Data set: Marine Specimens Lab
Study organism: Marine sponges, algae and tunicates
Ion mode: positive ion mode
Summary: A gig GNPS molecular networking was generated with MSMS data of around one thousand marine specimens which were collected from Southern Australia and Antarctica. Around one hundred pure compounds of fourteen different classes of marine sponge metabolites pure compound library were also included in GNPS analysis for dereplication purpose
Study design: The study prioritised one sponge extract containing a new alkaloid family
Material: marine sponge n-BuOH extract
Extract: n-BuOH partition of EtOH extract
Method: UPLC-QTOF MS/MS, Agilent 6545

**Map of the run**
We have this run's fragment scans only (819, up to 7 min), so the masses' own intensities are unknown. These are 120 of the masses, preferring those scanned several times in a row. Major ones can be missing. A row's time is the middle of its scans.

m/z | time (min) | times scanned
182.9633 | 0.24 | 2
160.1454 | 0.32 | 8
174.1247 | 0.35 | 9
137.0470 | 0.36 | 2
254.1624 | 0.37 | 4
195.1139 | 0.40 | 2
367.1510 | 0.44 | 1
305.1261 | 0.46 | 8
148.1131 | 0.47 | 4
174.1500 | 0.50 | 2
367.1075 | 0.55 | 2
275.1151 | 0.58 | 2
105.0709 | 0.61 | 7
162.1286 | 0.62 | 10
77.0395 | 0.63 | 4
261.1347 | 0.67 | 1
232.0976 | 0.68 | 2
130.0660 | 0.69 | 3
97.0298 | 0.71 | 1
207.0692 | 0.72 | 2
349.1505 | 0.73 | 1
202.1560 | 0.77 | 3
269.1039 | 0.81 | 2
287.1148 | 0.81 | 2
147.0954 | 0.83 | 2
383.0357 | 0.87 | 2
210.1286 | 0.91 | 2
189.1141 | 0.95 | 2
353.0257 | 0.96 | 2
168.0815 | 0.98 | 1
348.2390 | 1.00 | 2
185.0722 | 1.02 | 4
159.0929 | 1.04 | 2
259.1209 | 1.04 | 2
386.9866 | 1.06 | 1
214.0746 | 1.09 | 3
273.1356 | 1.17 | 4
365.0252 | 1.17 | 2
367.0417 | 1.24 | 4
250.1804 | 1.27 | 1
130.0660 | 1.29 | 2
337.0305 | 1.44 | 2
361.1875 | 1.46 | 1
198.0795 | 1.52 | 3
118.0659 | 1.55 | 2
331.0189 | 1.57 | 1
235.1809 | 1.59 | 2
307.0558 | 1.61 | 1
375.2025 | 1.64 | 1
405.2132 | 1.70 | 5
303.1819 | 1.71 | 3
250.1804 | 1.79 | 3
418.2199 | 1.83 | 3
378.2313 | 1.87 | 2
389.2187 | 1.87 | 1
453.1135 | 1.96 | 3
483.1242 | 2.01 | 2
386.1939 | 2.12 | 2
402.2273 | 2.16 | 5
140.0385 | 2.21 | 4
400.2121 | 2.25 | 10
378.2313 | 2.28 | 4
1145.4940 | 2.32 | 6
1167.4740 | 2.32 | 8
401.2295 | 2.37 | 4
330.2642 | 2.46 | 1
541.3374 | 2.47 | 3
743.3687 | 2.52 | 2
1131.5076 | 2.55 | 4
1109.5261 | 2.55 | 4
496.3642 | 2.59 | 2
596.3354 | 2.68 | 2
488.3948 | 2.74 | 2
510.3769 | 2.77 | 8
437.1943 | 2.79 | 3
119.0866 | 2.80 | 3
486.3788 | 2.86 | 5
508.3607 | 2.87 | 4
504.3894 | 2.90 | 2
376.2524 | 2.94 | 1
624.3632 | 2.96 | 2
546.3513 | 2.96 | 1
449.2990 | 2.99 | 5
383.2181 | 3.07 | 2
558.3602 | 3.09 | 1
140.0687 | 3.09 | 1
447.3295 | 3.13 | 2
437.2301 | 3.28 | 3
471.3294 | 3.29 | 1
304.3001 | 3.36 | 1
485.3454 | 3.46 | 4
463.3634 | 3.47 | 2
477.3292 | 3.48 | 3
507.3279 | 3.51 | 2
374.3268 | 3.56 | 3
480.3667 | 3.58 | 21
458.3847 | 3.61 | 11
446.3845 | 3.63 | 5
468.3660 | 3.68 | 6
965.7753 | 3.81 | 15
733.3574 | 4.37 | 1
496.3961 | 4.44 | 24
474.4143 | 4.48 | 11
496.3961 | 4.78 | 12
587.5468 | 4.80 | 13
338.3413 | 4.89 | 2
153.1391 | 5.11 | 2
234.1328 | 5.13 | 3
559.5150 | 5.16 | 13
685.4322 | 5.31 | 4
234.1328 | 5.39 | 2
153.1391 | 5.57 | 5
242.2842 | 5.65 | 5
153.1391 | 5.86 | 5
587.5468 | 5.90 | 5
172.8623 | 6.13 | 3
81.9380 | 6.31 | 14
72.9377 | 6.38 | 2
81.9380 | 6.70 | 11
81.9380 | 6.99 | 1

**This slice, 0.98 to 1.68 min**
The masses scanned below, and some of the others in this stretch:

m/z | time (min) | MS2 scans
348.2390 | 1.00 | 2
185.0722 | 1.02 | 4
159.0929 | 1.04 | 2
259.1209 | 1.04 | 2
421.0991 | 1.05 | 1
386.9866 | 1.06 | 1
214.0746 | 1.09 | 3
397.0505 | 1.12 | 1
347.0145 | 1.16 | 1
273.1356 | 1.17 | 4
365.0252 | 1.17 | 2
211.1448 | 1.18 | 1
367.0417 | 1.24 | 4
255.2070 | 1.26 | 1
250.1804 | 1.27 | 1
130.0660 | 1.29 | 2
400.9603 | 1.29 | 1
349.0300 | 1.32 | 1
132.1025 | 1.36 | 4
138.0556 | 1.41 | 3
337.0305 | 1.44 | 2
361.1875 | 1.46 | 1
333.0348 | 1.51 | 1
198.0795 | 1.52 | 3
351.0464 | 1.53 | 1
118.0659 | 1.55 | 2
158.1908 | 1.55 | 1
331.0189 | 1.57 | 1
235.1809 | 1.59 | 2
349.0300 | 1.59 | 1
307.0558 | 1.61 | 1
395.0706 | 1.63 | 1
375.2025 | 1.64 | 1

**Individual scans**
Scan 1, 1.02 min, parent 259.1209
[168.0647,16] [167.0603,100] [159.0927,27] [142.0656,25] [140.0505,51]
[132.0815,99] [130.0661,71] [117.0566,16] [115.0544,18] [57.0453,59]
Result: Possibly a dimer of the ion at 130.0661. Fragments with one fitting formula: 142.0656 C10H8N+, 132.0815 C9H10N+, 115.0544 C9H7+, 57.0453 C2H5N2+.

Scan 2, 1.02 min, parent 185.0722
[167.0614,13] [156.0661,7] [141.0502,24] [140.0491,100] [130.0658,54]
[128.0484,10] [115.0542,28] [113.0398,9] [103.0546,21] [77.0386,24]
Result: C11H9N2O+; most likely C11H8N2O as [M+H]+. No structure assigned. Confidence 0.94.
Annotated peaks: 77.0386 C6H5+; 103.0546 C8H7+ (C3H2N2O lost); 113.0398 C9H5+ (C2H4N2O lost); 115.0542 C9H7+ (C2H2N2O lost); 128.0484 C9H6N+ (C2H3NO lost); 130.0658 C9H8N+ (C2HNO lost); 140.0491 C10H6N+ (CH3NO lost); 167.0614 C11H7N2+ (H2O lost)
Ranked candidates for C11H8N2O [M+H]+: 0.05 Oc1nccc2c1[nH]c1ccccc12; 0.04 2,9-dihydropyrido[3,4-b]indol-3-one, O=c1cc2c(c[nH]1)[nH]c1ccccc12; 0.03 2,5-dihydropyrido[4,3-b]indol-1-one, O=c1[nH]ccc2[nH]c3ccccc3c12; 0.88 not listed

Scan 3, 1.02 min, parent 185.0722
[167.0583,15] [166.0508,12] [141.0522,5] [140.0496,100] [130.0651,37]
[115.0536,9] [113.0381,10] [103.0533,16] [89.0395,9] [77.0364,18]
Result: C11H9N2O+; most likely C11H8N2O as [M+H]+. No structure assigned. Confidence 0.96.
Annotated peaks: 89.0395 C7H5+ (C4H4N2O lost); 103.0533 C8H7+ (C3H2N2O lost); 113.0381 C9H5+ (C2H4N2O lost); 115.0536 C9H7+ (C2H2N2O lost); 130.0651 C9H8N+ (C2HNO lost); 140.0496 C10H6N+ (CH3NO lost)
Ranked candidates for C11H8N2O [M+H]+: 0.05 Oc1nccc2c1[nH]c1ccccc12; 0.04 2,9-dihydropyrido[3,4-b]indol-3-one, O=c1cc2c(c[nH]1)[nH]c1ccccc12; 0.03 2,5-dihydropyrido[4,3-b]indol-1-one, O=c1[nH]ccc2[nH]c3ccccc3c12; 0.88 not listed

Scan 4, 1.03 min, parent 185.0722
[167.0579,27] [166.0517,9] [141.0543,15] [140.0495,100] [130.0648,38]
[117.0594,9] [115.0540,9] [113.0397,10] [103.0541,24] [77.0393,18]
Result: C11H9N2O+; most likely C11H8N2O as [M+H]+. No structure assigned. Confidence 0.97.
Annotated peaks: 77.0393 C6H5+; 103.0541 C8H7+ (C3H2N2O lost); 113.0397 C9H5+ (C2H4N2O lost); 115.0540 C9H7+ (C2H2N2O lost); 130.0648 C9H8N+ (C2HNO lost); 140.0495 C10H6N+ (CH3NO lost)
Ranked candidates for C11H8N2O [M+H]+: 0.05 Oc1nccc2c1[nH]c1ccccc12; 0.04 2,9-dihydropyrido[3,4-b]indol-3-one, O=c1cc2c(c[nH]1)[nH]c1ccccc12; 0.03 2,5-dihydropyrido[4,3-b]indol-1-one, O=c1[nH]ccc2[nH]c3ccccc3c12; 0.88 not listed

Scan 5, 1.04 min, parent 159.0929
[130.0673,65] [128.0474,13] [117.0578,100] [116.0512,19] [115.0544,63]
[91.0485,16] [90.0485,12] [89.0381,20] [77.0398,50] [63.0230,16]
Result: C10H11N2+; most likely C10H10N2 as [M+H]+. No structure assigned. Confidence 0.93.
Annotated peaks: 63.0230 C5H3+ (C5H8N2 lost); 77.0398 C6H5+ (C4H6N2 lost); 89.0381 C7H5+ (C3H6N2 lost); 115.0544 C9H7+ (CH4N2 lost)

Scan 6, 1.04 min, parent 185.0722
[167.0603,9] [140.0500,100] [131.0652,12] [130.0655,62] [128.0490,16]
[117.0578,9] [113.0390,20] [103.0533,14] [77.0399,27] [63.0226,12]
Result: C11H9N2O+; most likely C11H8N2O as [M+H]+. No structure assigned. A better scan would help confirm this. Confidence 0.92.
Annotated peaks: 63.0226 C5H3+; 77.0399 C6H5+; 103.0533 C8H7+ (C3H2N2O lost); 113.0390 C9H5+ (C2H4N2O lost); 128.0490 C9H6N+ (C2H3NO lost); 130.0655 C9H8N+ (C2HNO lost); 140.0500 C10H6N+ (CH3NO lost); 167.0603 C11H7N2+ (H2O lost)
Ranked candidates for C11H8N2O [M+H]+: 0.05 Oc1nccc2c1[nH]c1ccccc12; 0.03 2,9-dihydropyrido[3,4-b]indol-3-one, O=c1cc2c(c[nH]1)[nH]c1ccccc12; 0.03 2,5-dihydropyrido[4,3-b]indol-1-one, O=c1[nH]ccc2[nH]c3ccccc3c12; 0.89 not listed

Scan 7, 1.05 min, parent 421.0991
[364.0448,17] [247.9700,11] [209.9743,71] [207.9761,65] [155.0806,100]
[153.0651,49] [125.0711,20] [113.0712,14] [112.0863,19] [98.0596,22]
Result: [M+H]+ of C17H21BrN6O2; a weak lead is 8,9-Dihydrobarettin, NC(N)=NCCCC1NC(=O)C(Cc2c[nH]c3cc(Br)ccc23)NC1=O or something close to it. Confidence 0.52. Class: Indoles and derivatives.
Annotated peaks: 98.0596 C5H8NO+; 112.0863 C5H10N3+; 113.0712 C5H9N2O+; 125.0711 C6H9N2O+; 153.0651 C7H9N2O2+; 155.0806 C7H11N2O2+; 207.9761 C9H7BrN+; 247.9700 C11H7BrNO+
Ranked candidates for C17H21BrN6O2 [M+H]+: 0.43 8,9-Dihydrobarettin, NC(N)=NCCCC1NC(=O)C(Cc2c[nH]c3cc(Br)ccc23)NC1=O; 0.57 not listed

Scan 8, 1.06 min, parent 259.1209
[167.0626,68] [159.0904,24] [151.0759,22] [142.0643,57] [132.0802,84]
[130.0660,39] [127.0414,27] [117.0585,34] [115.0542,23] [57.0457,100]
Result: Fragments with one fitting formula: 130.0660 C9H8N+, 115.0542 C9H7+, 57.0457 C2H5N2+. Commonly read as 130.0660 (indole methylene), though other structures fit. Ranked ion formulas (unconfirmed): C10H19N4O2S+, score 0.20.

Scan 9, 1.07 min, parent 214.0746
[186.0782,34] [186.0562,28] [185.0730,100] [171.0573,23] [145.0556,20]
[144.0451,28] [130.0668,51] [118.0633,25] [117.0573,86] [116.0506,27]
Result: No annotation.

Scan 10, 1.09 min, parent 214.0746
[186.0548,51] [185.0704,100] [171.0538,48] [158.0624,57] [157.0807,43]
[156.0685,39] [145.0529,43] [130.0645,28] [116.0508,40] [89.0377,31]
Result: Not annotated.

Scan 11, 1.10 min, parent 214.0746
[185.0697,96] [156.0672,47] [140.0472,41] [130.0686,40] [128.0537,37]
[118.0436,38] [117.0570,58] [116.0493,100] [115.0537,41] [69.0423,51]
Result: No annotation.

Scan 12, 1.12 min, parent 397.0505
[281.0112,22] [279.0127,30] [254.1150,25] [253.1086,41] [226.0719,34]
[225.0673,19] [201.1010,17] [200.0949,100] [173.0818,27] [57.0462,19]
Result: Fragments with one fitting formula: 57.0462 C2H5N2+. Ranked ion formulas (unconfirmed): C18H19Cl2N2O2S+, score 0.08.

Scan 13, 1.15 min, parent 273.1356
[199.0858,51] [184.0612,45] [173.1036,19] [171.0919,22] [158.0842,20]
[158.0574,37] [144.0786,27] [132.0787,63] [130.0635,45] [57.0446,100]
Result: Fragments with one fitting formula: 57.0446 C2H5N2+.

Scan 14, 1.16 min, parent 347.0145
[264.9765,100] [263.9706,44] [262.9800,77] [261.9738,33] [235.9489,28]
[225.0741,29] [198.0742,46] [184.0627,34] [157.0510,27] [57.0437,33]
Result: Fragments with one fitting formula: 57.0437 C2H5N2+.

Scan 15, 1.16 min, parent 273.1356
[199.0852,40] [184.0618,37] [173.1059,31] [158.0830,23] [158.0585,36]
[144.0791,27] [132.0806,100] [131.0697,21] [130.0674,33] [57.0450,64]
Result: Fragments with one fitting formula: 132.0806 C9H10N+, 57.0450 C2H5N2+.

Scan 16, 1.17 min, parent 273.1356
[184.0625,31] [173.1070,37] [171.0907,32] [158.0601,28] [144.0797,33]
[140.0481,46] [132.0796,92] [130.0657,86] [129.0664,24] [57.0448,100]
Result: Fragments with one fitting formula: 130.0657 C9H8N+, 57.0448 C2H5N2+. Commonly read as 130.0657 (indole methylene), though other structures fit. Ranked ion formulas (unconfirmed): C14H17N4O2+, score 0.12.

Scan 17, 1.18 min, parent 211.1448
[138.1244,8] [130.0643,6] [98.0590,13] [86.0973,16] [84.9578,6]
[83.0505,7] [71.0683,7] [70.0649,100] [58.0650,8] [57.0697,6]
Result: C11H19N2O2+; most likely C11H18N2O2 as [M+H]+. No structure assigned. Confidence 0.88. Class: Carboxylic acids and derivatives.
Annotated peaks: 57.0697 C4H9+; 58.0650 C3H8N+; 70.0649 C4H8N+; 83.0505 C5H7O+; 86.0973 C5H12N+; 98.0590 C5H8NO+; 130.0643 C9H8N+
Ranked candidates for C11H18N2O2 [M+H]+: 0.25 Cyclo(proline-leucine), CC(C)CC1NC(=O)C2CCCN2C1=O; 0.75 not listed

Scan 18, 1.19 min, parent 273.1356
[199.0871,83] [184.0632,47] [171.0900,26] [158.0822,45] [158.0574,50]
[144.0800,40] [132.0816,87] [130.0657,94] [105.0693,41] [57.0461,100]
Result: Fragments with one fitting formula: 132.0816 C9H10N+, 130.0657 C9H8N+, 57.0461 C2H5N2+. Commonly read as 130.0657 (indole methylene), though other structures fit. Ranked ion formulas (unconfirmed): C14H17N4O2+, score 0.11.

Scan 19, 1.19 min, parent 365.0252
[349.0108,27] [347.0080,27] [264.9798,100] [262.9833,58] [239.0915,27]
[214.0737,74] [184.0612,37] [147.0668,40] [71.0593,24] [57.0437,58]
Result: Fragments with one fitting formula: 71.0593 C3H7N2+, 57.0437 C2H5N2+.

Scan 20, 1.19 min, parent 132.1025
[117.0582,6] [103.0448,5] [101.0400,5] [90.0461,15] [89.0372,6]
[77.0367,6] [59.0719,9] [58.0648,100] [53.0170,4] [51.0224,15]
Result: Composition C6H14NO2+; not identified further. A better scan would help confirm this. Confidence 0.97.
Annotated peaks: 51.0224 C4H3+; 58.0648 C3H8N+ (C3H6O2 lost)

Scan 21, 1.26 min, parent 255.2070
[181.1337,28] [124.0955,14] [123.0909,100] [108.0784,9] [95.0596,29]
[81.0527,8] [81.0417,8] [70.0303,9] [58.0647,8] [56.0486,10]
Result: Fragments with one fitting formula: 58.0647 C3H8N+, 56.0486 C3H6N+. Ranked ion formulas (unconfirmed): C14H27N2O2+, score 0.32.

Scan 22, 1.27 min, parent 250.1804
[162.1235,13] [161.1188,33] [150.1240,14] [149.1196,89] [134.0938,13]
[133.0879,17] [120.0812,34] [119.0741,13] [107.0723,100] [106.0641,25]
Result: C15H24NO2+; most likely C15H23NO2 as [M+H]+. No structure assigned. Confidence 0.88.
Annotated peaks: 106.0641 C7H8N+; 120.0812 C8H10N+

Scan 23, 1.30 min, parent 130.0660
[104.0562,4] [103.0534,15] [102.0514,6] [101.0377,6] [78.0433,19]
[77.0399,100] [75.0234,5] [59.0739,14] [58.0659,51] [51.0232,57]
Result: Tentative composition C9H8N+. A better scan would help confirm this. Confidence 0.89.
Annotated peaks: 51.0232 C4H3+ (C5H5N lost); 77.0399 C6H5+ (C3H3N lost); 101.0377 C8H5+ (CH3N lost); 103.0534 C8H7+ (HCN lost)

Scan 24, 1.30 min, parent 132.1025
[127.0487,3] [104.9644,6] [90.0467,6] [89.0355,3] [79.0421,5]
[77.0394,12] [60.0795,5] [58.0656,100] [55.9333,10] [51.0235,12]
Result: Composition C6H14NO2+; not identified further. A better scan would help confirm this. Confidence 0.95.
Annotated peaks: 51.0235 C4H3+; 58.0656 C3H8N+ (C3H6O2 lost); 60.0795 C3H10N+ (C3H4O2 lost)

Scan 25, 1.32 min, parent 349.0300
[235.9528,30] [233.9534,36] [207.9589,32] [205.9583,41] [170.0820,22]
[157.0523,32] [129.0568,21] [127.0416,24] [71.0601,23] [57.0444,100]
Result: Tentative composition C14H14BrN4O2+. This ion alone may not settle the call. Confidence 0.65.
Annotated peaks: 57.0444 C2H5N2+; 71.0601 C3H7N2+; 205.9583 C9H5BrN+; 233.9534 C10H5BrNO+

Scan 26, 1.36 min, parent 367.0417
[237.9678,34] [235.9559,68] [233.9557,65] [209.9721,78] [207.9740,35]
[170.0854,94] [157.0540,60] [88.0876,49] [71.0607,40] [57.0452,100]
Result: C14H16BrN4O3+; most likely C14H15BrN4O3 as [M+H]+. No structure assigned. Confidence 0.95.
Annotated peaks: 57.0452 C2H5N2+; 71.0607 C3H7N2+; 88.0876 C3H10N3+; 207.9740 C9H7BrN+; 233.9557 C10H5BrNO+

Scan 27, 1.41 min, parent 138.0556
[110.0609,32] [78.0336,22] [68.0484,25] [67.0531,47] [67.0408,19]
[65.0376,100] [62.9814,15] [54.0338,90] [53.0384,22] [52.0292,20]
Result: Tentative composition C7H8NO2+. Confidence 0.82.
Annotated peaks: 53.0384 C4H5+ (C3H3NO2 lost); 54.0338 C3H4N+ (C4H4O2 lost); 65.0376 C5H5+ (C2H3NO2 lost); 67.0531 C5H7+ (C2HNO2 lost); 68.0484 C4H6N+ (C3H2O2 lost); 78.0336 C5H4N+ (C2H4O2 lost); 110.0609 C6H8NO+ (CO lost)

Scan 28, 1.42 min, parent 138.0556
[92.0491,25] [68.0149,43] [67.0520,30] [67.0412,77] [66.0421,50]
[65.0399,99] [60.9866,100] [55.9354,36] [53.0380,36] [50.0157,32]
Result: Tentative composition C7H8NO2+. Confidence 0.69.
Annotated peaks: 53.0380 C4H5+ (C3H3NO2 lost); 65.0399 C5H5+ (C2H3NO2 lost); 92.0491 C6H6N+ (CH2O2 lost)

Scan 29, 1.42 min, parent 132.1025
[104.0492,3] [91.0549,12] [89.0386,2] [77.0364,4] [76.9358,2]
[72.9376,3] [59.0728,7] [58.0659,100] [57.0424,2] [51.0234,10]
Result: Composition C6H14NO2+; not identified further. Confidence 1.00. Class: Carboxylic acids and derivatives.
Annotated peaks: 51.0234 C4H3+; 58.0659 C3H8N+ (C3H6O2 lost)

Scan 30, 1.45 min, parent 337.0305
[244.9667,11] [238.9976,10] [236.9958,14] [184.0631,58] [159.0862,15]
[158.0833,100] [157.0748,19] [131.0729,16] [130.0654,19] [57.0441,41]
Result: Fragments with one fitting formula: 130.0654 C9H8N+, 57.0441 C2H5N2+. Commonly read as 130.0654 (indole methylene), though other structures fit.

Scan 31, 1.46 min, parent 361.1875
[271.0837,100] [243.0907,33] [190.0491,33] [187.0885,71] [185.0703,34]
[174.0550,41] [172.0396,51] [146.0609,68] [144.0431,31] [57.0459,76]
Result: Fragments with one fitting formula: 57.0459 C2H5N2+.

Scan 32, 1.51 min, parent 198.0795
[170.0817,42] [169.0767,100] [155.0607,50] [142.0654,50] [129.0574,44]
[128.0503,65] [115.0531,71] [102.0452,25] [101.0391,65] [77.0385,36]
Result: Fragments with one fitting formula: 142.0654 C10H8N+, 128.0503 C9H6N+, 77.0385 C6H5+.

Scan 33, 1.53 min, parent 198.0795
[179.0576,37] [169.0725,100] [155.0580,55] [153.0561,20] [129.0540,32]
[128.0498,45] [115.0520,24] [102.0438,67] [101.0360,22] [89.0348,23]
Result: Fragments with one fitting formula: 128.0498 C9H6N+.

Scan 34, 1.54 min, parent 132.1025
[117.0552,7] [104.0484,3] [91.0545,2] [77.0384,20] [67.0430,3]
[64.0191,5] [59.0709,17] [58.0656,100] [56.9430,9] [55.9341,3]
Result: Composition C6H14NO2+; not identified further. Confidence 0.95. Class: Carboxylic acids and derivatives. A better scan would help confirm this.
Annotated peaks: 58.0656 C3H8N+ (C3H6O2 lost)

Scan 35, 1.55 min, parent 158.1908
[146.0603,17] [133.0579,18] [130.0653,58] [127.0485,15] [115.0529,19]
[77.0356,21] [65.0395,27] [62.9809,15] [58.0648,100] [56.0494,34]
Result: Fragments with one fitting formula: 58.0648 C3H8N+.

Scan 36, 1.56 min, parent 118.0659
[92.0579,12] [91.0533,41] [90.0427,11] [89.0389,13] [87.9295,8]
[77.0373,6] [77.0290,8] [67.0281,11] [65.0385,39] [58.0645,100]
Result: Composition C8H8N+; not identified further.

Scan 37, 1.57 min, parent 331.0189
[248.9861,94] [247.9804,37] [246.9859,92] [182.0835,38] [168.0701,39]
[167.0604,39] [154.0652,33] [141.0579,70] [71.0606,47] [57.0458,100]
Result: Fragments with one fitting formula: 71.0606 C3H7N2+, 57.0458 C2H5N2+.

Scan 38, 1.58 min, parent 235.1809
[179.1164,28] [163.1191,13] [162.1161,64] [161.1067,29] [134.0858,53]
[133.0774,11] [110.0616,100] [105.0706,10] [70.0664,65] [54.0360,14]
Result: Fragments with one fitting formula: 105.0706 C8H9+, 70.0664 C4H8N+. Commonly read as 70.0664 (proline immonium), though other structures fit.

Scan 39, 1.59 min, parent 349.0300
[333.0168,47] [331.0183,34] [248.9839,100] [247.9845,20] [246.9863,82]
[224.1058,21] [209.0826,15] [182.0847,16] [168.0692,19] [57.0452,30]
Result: Neutral losses: H2O to 331.0183. Fragments with one fitting formula: 57.0452 C2H5N2+.

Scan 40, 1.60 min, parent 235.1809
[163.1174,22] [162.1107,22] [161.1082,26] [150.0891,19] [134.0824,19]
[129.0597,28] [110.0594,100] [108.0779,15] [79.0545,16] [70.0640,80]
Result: Fragments with one fitting formula: 79.0545 C6H7+, 70.0640 C4H8N+. Commonly read as 70.0640 (proline immonium), though other structures fit. Ranked ion formulas (unconfirmed): C14H23N2O+, score 0.18.

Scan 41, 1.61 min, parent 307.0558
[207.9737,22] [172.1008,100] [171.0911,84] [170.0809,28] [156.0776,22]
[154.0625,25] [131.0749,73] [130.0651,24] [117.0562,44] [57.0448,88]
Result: Fragments with one fitting formula: 57.0448 C2H5N2+. Ranked ion formulas (unconfirmed): C14H15N2O2S2+, score 0.48.

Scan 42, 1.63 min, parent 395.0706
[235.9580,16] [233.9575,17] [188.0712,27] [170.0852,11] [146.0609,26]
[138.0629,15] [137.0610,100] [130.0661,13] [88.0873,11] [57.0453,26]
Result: Fragments with one fitting formula: 88.0873 C3H10N3+, 57.0453 C2H5N2+.

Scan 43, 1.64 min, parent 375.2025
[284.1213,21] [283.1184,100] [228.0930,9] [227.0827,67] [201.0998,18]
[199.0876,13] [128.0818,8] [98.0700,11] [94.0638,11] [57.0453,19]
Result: Fragments with one fitting formula: 57.0453 C2H5N2+.

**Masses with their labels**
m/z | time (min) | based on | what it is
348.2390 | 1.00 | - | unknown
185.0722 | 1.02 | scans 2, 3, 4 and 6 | probably C11H8N2O [M+H]+
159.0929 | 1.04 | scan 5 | probably C10H10N2 [M+H]+
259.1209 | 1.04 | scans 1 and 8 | unknown
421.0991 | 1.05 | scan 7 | tentatively 8,9-Dihydrobarettin or an isomer, C17H21BrN6O2 [M+H]+
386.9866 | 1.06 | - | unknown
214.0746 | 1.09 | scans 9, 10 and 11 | unknown
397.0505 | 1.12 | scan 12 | unknown
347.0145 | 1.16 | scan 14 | unknown
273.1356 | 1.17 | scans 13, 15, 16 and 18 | unknown
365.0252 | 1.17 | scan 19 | unknown
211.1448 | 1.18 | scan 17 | probably C11H18N2O2 [M+H]+
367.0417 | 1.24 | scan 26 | probably C14H15BrN4O3 [M+H]+
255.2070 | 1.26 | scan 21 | unknown
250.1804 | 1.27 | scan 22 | probably C15H23NO2 [M+H]+
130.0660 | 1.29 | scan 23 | tentatively C9H8N+
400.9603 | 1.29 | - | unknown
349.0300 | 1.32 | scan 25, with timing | probably [M+H-H2O]+ of the molecule that gives 367.0417 (C14H15BrN4O3)
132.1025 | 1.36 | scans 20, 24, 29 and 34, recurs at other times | probably C6H14NO2+ (perhaps background, or a peak's tail)
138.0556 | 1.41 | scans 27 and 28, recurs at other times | tentatively C7H8NO2+ (perhaps background, or a peak's tail)
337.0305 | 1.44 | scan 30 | unknown
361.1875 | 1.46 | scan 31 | unknown
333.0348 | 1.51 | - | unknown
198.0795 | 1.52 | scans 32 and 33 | unknown
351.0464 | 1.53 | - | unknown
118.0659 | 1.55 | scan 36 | probably C8H8N+
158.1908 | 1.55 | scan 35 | unknown
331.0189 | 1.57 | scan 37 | unknown
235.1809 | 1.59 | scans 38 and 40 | unknown
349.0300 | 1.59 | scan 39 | unknown
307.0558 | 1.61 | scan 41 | unknown
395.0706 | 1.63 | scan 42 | unknown
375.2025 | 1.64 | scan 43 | unknown

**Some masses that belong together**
- At 1.24 min, 2 masses probably come from one molecule, C14H15BrN4O3: 367.0417 [M+H]+ and 349.0300 [M+H-H2O]+.